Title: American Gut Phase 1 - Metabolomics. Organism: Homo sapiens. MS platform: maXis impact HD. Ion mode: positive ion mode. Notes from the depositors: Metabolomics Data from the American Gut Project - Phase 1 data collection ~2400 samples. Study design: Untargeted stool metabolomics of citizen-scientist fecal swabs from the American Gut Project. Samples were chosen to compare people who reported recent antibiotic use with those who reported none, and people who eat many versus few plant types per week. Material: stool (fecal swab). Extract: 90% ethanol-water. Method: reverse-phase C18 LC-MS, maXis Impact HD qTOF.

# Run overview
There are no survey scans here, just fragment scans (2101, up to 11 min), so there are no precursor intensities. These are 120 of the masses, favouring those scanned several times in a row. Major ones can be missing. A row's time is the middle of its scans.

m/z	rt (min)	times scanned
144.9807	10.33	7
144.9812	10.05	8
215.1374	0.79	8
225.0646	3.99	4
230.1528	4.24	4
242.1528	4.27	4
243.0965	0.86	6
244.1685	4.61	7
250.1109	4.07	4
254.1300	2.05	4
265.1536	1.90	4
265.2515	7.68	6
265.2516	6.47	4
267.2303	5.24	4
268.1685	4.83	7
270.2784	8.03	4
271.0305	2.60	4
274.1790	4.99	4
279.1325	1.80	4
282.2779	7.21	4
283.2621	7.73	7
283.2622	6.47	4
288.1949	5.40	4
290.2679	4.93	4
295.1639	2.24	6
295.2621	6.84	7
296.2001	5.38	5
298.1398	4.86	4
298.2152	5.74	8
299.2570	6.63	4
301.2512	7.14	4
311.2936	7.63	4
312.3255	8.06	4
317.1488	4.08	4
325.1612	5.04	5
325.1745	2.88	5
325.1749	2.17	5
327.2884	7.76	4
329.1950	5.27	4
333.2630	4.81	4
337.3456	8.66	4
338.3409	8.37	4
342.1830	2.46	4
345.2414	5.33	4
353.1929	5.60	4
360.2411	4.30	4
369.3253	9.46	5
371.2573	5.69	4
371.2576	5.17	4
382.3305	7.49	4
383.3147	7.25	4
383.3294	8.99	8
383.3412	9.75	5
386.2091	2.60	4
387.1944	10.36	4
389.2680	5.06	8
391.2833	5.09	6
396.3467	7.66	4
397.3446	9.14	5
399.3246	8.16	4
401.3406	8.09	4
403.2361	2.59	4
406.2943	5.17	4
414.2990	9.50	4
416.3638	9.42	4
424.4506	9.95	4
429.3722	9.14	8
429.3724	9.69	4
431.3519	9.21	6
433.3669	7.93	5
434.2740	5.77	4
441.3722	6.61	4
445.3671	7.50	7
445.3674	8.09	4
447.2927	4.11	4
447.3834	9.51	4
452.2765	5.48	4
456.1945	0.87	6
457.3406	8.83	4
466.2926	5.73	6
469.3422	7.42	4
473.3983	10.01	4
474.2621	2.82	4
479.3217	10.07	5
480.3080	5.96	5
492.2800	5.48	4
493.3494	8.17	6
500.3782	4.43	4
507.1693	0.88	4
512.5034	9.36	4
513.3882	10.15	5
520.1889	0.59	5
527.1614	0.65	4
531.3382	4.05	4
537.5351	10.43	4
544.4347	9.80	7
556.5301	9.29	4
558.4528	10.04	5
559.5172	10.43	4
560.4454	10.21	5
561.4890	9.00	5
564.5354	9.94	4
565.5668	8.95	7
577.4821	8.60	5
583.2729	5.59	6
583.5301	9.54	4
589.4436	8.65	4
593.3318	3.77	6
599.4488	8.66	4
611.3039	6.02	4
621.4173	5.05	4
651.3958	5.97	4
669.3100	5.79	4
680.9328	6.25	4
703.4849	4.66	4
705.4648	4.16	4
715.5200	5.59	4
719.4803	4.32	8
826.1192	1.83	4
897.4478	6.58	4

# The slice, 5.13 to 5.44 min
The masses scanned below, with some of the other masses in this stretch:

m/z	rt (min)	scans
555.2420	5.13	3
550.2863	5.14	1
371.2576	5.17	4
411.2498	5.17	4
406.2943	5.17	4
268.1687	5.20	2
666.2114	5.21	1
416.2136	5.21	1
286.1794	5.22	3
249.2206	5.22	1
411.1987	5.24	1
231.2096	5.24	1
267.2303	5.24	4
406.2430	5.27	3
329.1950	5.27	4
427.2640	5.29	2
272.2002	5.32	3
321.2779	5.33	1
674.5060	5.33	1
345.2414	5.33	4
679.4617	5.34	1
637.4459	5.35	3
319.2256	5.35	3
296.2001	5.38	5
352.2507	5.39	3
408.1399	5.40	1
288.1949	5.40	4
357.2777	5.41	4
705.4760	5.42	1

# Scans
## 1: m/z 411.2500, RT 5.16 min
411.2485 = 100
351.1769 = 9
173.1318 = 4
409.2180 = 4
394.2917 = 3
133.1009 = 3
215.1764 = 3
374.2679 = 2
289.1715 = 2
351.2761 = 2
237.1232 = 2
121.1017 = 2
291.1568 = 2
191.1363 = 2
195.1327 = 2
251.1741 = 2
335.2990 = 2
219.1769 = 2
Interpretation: Ion formula probably C24H36NaO4+. A better scan would help confirm this.

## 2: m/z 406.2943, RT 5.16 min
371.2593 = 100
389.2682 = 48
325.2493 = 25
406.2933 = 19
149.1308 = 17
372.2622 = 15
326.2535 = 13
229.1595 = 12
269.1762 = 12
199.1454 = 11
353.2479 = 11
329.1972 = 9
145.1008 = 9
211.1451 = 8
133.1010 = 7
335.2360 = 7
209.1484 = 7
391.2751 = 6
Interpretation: The ion is C24H40NO4+. A better scan would help confirm this.

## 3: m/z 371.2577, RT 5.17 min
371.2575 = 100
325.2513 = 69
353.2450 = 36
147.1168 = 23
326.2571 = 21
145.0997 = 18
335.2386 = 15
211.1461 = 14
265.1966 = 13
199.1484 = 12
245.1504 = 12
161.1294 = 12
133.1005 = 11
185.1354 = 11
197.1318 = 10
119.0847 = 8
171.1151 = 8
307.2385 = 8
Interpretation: Neutral losses: H2O to 353.2450, CH2O2 to 325.2513. By mass alone: 171.1151 C13H15+, 145.0997 C11H13+, 133.1005 C10H13+, 119.0847 C9H11+. No formula scored well. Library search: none.

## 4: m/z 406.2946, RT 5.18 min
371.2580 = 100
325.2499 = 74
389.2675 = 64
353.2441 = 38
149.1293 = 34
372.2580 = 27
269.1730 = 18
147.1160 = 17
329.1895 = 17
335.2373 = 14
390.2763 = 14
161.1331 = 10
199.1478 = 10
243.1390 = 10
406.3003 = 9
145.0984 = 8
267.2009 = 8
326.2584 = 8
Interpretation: The ion is C24H40NO4+. A better scan would help confirm this.

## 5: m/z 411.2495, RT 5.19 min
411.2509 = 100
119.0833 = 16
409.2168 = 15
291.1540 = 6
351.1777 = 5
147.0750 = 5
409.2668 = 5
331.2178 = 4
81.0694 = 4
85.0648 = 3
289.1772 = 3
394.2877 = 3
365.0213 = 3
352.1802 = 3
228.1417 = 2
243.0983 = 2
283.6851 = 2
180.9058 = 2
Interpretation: By mass alone: 147.0750 C5H11N2O3+, 85.0648 C5H9O+, 81.0694 C6H9+. No formula scored well. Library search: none.

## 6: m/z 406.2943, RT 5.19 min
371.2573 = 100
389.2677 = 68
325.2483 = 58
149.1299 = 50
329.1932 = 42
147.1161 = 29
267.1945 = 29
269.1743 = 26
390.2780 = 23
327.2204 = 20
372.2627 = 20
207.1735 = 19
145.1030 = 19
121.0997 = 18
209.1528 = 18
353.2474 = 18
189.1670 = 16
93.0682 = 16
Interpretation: Ion formula probably C24H40NO4+.

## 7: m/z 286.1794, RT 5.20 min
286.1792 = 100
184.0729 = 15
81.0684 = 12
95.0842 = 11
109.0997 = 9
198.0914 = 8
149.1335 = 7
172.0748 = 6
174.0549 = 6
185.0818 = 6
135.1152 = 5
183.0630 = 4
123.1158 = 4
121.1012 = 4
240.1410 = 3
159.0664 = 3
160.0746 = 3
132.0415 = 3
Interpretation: By mass alone: 135.1152 C10H15+, 123.1158 C9H15+, 109.0997 C8H13+, 95.0842 C7H11+. No formula scored well. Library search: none.

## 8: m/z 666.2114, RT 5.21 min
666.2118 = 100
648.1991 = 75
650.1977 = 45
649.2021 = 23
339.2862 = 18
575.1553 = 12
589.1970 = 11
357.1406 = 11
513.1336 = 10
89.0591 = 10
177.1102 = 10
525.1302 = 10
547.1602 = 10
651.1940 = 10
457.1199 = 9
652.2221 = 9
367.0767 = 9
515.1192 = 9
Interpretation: Neutral losses: H2O to 648.1991. By mass alone: 89.0591 C4H9O2+. No formula scored well. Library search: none.

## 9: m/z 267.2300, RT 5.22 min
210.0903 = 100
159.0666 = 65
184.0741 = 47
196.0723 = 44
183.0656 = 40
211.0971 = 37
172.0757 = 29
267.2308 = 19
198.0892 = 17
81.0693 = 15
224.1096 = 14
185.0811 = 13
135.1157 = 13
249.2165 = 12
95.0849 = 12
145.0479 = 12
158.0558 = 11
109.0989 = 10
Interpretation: By mass alone: 135.1157 C10H15+, 95.0849 C7H11+, 81.0693 C6H9+. No formula scored well. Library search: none.

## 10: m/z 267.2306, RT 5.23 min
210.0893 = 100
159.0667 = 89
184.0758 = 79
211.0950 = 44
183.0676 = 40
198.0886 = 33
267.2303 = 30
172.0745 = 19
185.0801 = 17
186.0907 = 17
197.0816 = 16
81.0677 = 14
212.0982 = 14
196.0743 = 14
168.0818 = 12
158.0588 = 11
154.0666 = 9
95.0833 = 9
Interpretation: No formula scored well. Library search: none.

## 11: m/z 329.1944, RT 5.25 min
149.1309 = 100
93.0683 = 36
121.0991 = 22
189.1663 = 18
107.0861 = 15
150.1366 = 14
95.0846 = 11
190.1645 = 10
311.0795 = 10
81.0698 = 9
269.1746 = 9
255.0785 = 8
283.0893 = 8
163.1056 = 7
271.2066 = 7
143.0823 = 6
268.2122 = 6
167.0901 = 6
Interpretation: Ion C17H29O6+, likely [M+H]+ of C17H28O6; structure open. A better scan would help confirm this.
Peak assignments:
- m/z 167.0901 C6H15O5+ loss of C11H14O
- m/z 149.1309 C11H17+ loss of C6H12O6
- m/z 95.0846 C7H11+
- m/z 93.0683 C7H9+
- m/z 81.0698 C6H9+

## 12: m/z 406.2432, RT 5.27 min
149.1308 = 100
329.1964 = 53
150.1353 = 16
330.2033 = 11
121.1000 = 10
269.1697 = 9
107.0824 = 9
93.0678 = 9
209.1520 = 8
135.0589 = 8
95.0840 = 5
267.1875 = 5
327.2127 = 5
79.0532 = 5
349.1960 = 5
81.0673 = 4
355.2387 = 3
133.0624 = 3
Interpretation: Ion formula probably C19H36NO8+. A better scan would help confirm this.
Peak assignments:
- m/z 327.2127 C18H31O5+ loss of CH5NO3
- m/z 209.1520 C13H21O2+ loss of C6H15NO6
- m/z 149.1308 C11H17+
- m/z 121.1000 C9H13+
- m/z 95.0840 C7H11+
- m/z 79.0532 C6H7+

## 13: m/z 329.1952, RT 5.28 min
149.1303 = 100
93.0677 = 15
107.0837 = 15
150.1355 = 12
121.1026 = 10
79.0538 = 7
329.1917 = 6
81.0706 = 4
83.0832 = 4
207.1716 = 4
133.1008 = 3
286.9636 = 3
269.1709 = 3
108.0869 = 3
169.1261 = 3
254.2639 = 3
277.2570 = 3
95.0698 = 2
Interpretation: Ion C17H29O6+, likely [M+H]+ of C17H28O6; structure open. A better scan would help confirm this.
Peak assignments:
- m/z 329.1917 C17H29O6+ (precursor)
- m/z 149.1303 C11H17+ loss of C6H12O6
- m/z 107.0837 C8H11+
- m/z 79.0538 C6H7+

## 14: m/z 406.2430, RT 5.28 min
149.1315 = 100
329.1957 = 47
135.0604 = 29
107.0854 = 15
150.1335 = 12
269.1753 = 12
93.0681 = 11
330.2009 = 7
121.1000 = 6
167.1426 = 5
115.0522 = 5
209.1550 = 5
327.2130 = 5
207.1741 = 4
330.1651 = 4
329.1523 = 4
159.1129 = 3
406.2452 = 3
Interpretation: Ion formula probably C19H36NO8+. A better scan would help confirm this.
Peak assignments:
- m/z 327.2130 C18H31O5+ loss of CH5NO3
- m/z 269.1753 C18H23NO+•
- m/z 167.1426 C11H19O+
- m/z 149.1315 C11H17+
- m/z 121.1000 C9H13+
- m/z 107.0854 C8H11+
Chance of each structure for C19H32O8 [M+NH4]+:
- icariside B5, CC1=CC(=O)CC(C)(C)C1(O)CCC(C)OC1OC(CO)C(O)C(O)C1O: 0.06
- Rehmaionoside C, CC(=O)C=CC1(O)C(C)(C)CCCC1(C)OC1OC(CO)C(O)C(O)C1O: 0.04
- none of these: 0.90

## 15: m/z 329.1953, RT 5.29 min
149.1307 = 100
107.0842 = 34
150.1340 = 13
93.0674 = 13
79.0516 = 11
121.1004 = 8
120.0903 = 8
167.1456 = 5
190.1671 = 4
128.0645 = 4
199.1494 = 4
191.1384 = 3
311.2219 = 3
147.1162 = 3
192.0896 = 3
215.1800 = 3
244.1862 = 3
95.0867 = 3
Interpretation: Ion formula probably C17H29O6+. A better scan would help confirm this.
Peak assignments:
- m/z 149.1307 C11H17+ loss of C6H12O6
- m/z 121.1004 C9H13+
- m/z 107.0842 C8H11+

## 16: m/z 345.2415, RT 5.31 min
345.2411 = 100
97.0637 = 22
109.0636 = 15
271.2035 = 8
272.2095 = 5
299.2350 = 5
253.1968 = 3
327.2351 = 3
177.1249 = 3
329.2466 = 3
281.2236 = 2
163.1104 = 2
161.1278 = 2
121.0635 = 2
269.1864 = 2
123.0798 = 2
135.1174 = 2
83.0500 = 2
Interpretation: [M+H]+ of C22H32O3; best candidate, uncertain: 3-oxo-23,24-bisnor-4-cholenoate, CC(C(=O)O)C1CCC2C3CCC4=CC(=O)CCC4(C)C3CCC12C. Likely class: Steroids and steroid derivatives.
Peak assignments:
- m/z 345.2411 C22H33O3+ (precursor)
- m/z 299.2350 C21H31O+ loss of CH2O2
- m/z 281.2236 C21H29+ loss of CH2O2 + H2O
- m/z 271.2035 C19H27O+ loss of C3H6O2
- m/z 163.1104 C11H15O+ loss of C11H18O2
- m/z 123.0798 C8H11O+
- m/z 121.0635 C8H9O+
- m/z 109.0636 C7H9O+
- m/z 97.0637 C6H9O+
Chance of each structure for C22H32O3 [M+H]+:
- 3-oxo-23,24-bisnor-4-cholenoate, CC(C(=O)O)C1CCC2C3CCC4=CC(=O)CCC4(C)C3CCC12C: 0.54
- CC(O)(C=O)C1CCC2C3CCC4=CC(=O)CCC4(C)C3CCC21C: 0.06
- Testosterone propionate, CCC(=O)OC1CCC2C3CC=C4CC(=O)CCC4(C)C3CCC12C: 0.04
- none of these: 0.36

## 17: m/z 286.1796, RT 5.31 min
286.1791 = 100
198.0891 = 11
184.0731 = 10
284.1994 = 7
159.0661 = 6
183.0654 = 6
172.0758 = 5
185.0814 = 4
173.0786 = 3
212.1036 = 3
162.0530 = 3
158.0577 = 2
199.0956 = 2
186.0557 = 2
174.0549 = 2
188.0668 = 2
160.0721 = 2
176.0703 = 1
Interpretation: No formula scored well. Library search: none.

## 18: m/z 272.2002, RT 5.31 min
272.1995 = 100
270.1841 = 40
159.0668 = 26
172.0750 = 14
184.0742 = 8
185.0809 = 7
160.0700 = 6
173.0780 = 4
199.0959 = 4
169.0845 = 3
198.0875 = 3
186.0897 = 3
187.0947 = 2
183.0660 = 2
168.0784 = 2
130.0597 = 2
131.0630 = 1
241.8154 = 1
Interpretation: The ion is C18H26NO+. A better scan would help confirm this.

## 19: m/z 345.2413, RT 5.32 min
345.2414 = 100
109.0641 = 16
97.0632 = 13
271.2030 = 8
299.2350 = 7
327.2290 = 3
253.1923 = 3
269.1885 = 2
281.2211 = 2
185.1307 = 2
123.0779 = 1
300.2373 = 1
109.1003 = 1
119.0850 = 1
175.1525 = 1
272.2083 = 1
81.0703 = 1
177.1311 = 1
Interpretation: [M+H]+ of C22H32O3; best candidate, uncertain: 3-oxo-23,24-bisnor-4-cholenoate, CC(C(=O)O)C1CCC2C3CCC4=CC(=O)CCC4(C)C3CCC12C.
Peak assignments:
- m/z 345.2414 C22H33O3+ (precursor)
- m/z 327.2290 C22H31O2+ loss of H2O
- m/z 299.2350 C21H31O+ loss of CH2O2
- m/z 271.2030 C19H27O+ loss of C3H6O2
- m/z 269.1885 C19H25O+ loss of C3H8O2
- m/z 253.1923 C19H25+ loss of C3H8O3
- m/z 185.1307 C14H17+ loss of C8H16O3
- m/z 119.0850 C9H11+
- m/z 109.1003 C8H13+
- m/z 109.0641 C7H9O+
- m/z 97.0632 C6H9O+
Chance of each structure for C22H32O3 [M+H]+:
- 3-oxo-23,24-bisnor-4-cholenoate, CC(C(=O)O)C1CCC2C3CCC4=CC(=O)CCC4(C)C3CCC12C: 0.55
- CC(O)(C=O)C1CCC2C3CCC4=CC(=O)CCC4(C)C3CCC21C: 0.06
- Testosterone propionate, CCC(=O)OC1CCC2C3CC=C4CC(=O)CCC4(C)C3CCC12C: 0.04
- none of these: 0.35

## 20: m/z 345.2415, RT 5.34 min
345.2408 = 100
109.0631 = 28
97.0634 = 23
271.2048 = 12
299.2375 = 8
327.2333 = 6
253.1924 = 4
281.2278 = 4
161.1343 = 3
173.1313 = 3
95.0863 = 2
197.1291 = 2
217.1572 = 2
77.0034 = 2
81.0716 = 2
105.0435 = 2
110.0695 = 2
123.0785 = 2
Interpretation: The ion is C22H33O3+. Likely class: Steroids and steroid derivatives. A better scan would help confirm this.
Peak assignments:
- m/z 345.2408 C22H33O3+ (precursor)
- m/z 253.1924 C19H25+ loss of C3H8O3
- m/z 217.1572 C15H21O+ loss of C7H12O2
- m/z 173.1313 C13H17+ loss of C9H16O3
- m/z 123.0785 C8H11O+
- m/z 109.0631 C7H9O+
- m/z 97.0634 C6H9O+
Chance of each structure for C22H32O3 [M+H]+:
- Testosterone propionate, CCC(=O)OC1CCC2C3CCC4=CC(=O)CCC4(C)C3CCC12C: 0.10
- 3-oxo-23,24-bisnor-4-cholenoate, CC(C(=O)O)C1CCC2C3CCC4=CC(=O)CCC4(C)C3CCC12C: 0.06
- CC(=O)C1(CO)CCC2C3CCC4=CC(=O)CCC4(C)C3CCC21C: 0.03
- none of these: 0.81

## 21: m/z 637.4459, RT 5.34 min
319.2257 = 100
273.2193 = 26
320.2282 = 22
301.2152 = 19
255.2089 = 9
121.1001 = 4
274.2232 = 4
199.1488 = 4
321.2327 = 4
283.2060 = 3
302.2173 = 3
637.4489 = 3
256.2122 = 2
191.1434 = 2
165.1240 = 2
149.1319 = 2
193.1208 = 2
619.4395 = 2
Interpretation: Ion formula probably C40H61O6+. A better scan would help confirm this.

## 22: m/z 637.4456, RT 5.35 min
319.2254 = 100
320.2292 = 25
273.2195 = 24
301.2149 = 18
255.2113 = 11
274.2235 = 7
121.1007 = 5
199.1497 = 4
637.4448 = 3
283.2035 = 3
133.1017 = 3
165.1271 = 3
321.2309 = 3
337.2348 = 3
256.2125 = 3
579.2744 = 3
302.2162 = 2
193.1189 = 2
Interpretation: The ion is C40H61O6+.
Peak assignments:
- m/z 637.4448 C40H61O6+ (precursor)
- m/z 319.2254 C20H31O3+
- m/z 301.2149 C20H29O2+
- m/z 273.2195 C19H29O+
- m/z 121.1007 C9H13+

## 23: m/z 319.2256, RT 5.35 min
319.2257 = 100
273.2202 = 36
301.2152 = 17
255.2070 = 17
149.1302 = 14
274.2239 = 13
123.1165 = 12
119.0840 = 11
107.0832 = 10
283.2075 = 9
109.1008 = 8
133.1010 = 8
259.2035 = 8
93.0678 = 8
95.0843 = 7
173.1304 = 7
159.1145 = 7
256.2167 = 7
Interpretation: The ion is C20H31O3+.

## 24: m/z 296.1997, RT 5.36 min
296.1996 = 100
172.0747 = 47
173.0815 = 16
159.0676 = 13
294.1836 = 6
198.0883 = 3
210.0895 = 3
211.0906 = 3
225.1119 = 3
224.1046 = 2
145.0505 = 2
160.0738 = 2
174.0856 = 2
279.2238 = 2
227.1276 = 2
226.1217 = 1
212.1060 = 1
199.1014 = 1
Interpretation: The ion is C20H26NO+. Likely class: Quinolines and derivatives.
Peak assignments:
- m/z 296.1996 C20H26NO+ (precursor)
- m/z 224.1046 C15H14NO+ loss of C5H12
- m/z 210.0895 C14H12NO+ loss of C6H14
- m/z 173.0815 C11H11NO+•
- m/z 172.0747 C11H10NO+ loss of C9H16

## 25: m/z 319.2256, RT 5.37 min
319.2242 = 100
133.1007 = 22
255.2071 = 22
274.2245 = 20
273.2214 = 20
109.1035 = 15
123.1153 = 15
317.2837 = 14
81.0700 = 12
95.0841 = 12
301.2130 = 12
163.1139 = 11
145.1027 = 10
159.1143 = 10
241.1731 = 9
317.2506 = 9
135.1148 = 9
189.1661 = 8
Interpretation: The ion is C20H31O3+.

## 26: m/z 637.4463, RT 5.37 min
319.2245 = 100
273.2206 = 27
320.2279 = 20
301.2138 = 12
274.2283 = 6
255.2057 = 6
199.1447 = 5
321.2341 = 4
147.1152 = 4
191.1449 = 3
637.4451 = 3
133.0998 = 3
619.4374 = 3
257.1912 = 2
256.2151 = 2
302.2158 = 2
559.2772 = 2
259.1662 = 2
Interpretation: Ion formula probably C40H61O6+. A better scan would help confirm this.
Peak assignments:
- m/z 637.4451 C40H61O6+ (precursor)
- m/z 319.2245 C20H31O3+
- m/z 301.2138 C20H29O2+

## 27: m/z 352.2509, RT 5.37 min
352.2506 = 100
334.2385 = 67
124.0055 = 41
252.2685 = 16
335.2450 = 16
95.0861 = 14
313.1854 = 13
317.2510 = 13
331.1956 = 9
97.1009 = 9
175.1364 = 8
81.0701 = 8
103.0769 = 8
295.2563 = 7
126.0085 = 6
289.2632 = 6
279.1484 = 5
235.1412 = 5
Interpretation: Ion formula probably C17H38NO4S+.
Peak assignments:
- m/z 352.2506 C17H38NO4S+ (precursor)
- m/z 334.2385 C17H36NO3S+ loss of H2O
- m/z 124.0055 C2H6NO3S+
- m/z 97.1009 C7H13+
- m/z 81.0701 C6H9+
Chance of each structure for C17H37NO4S [M+H]+:
- Capnine, CC(C)CCCCCCCCCCCC(O)C(N)CS(=O)(=O)O: 0.38
- none of these: 0.62

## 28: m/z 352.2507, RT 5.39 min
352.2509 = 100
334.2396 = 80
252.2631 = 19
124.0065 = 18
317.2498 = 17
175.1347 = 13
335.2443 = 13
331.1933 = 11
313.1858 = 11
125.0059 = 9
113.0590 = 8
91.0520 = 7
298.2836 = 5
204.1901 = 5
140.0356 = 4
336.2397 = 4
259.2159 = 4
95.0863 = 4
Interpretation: Neutral losses: H2O to 334.2396. By mass alone: 113.0590 C6H9O2+. No formula scored well. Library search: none.

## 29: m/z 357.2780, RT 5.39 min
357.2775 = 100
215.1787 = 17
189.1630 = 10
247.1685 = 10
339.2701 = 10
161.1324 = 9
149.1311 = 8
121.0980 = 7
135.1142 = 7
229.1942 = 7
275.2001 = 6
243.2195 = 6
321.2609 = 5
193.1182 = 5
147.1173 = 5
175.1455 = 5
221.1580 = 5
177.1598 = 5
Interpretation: The ion is C24H37O2+.

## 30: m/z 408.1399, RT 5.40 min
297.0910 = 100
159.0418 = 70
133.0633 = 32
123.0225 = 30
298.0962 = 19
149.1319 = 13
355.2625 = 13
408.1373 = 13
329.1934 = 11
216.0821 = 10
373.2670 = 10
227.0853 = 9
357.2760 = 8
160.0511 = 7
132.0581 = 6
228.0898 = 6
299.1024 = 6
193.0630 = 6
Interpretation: The ion is C24H20F2NO3+.

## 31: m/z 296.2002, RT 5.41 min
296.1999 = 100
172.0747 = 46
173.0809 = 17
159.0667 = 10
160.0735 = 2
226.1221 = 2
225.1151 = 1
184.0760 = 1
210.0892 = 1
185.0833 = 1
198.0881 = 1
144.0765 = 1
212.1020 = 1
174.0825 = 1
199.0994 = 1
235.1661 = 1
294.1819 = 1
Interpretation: Ion formula probably C20H26NO+. A better scan would help confirm this.
Peak assignments:
- m/z 296.1999 C20H26NO+ (precursor)
- m/z 172.0747 C11H10NO+ loss of C9H16
- m/z 159.0667 C10H9NO+•

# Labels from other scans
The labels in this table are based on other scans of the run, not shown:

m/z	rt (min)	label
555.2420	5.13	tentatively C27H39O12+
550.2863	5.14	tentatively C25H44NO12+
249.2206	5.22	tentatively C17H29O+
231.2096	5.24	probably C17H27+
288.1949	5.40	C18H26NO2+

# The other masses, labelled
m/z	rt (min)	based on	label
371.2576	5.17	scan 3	not assigned
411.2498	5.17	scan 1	tentatively C24H36NaO4+
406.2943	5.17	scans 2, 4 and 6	probably C24H40NO4+
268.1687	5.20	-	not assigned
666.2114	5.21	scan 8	not assigned
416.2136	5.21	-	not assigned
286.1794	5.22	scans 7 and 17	not assigned
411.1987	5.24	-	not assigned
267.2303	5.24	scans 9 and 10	not assigned
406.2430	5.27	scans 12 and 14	tentatively C19H36NO8+
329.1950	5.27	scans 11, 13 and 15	probably C17H28O6 [M+H]+
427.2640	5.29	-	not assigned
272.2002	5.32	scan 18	probably C18H26NO+
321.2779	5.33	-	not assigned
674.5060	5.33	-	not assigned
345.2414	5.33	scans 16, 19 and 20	tentatively 3-oxo-23,24-bisnor-4-cholenoate, C22H32O3 [M+H]+
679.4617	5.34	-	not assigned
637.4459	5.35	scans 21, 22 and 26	tentatively C40H61O6+
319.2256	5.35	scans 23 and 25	probably C20H31O3+
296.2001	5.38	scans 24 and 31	C20H26NO+
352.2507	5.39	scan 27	tentatively C17H38NO4S+
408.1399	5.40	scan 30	probably C24H20F2NO3+
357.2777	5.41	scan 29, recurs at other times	probably C24H37O2+ (perhaps background, or a peak's tail)
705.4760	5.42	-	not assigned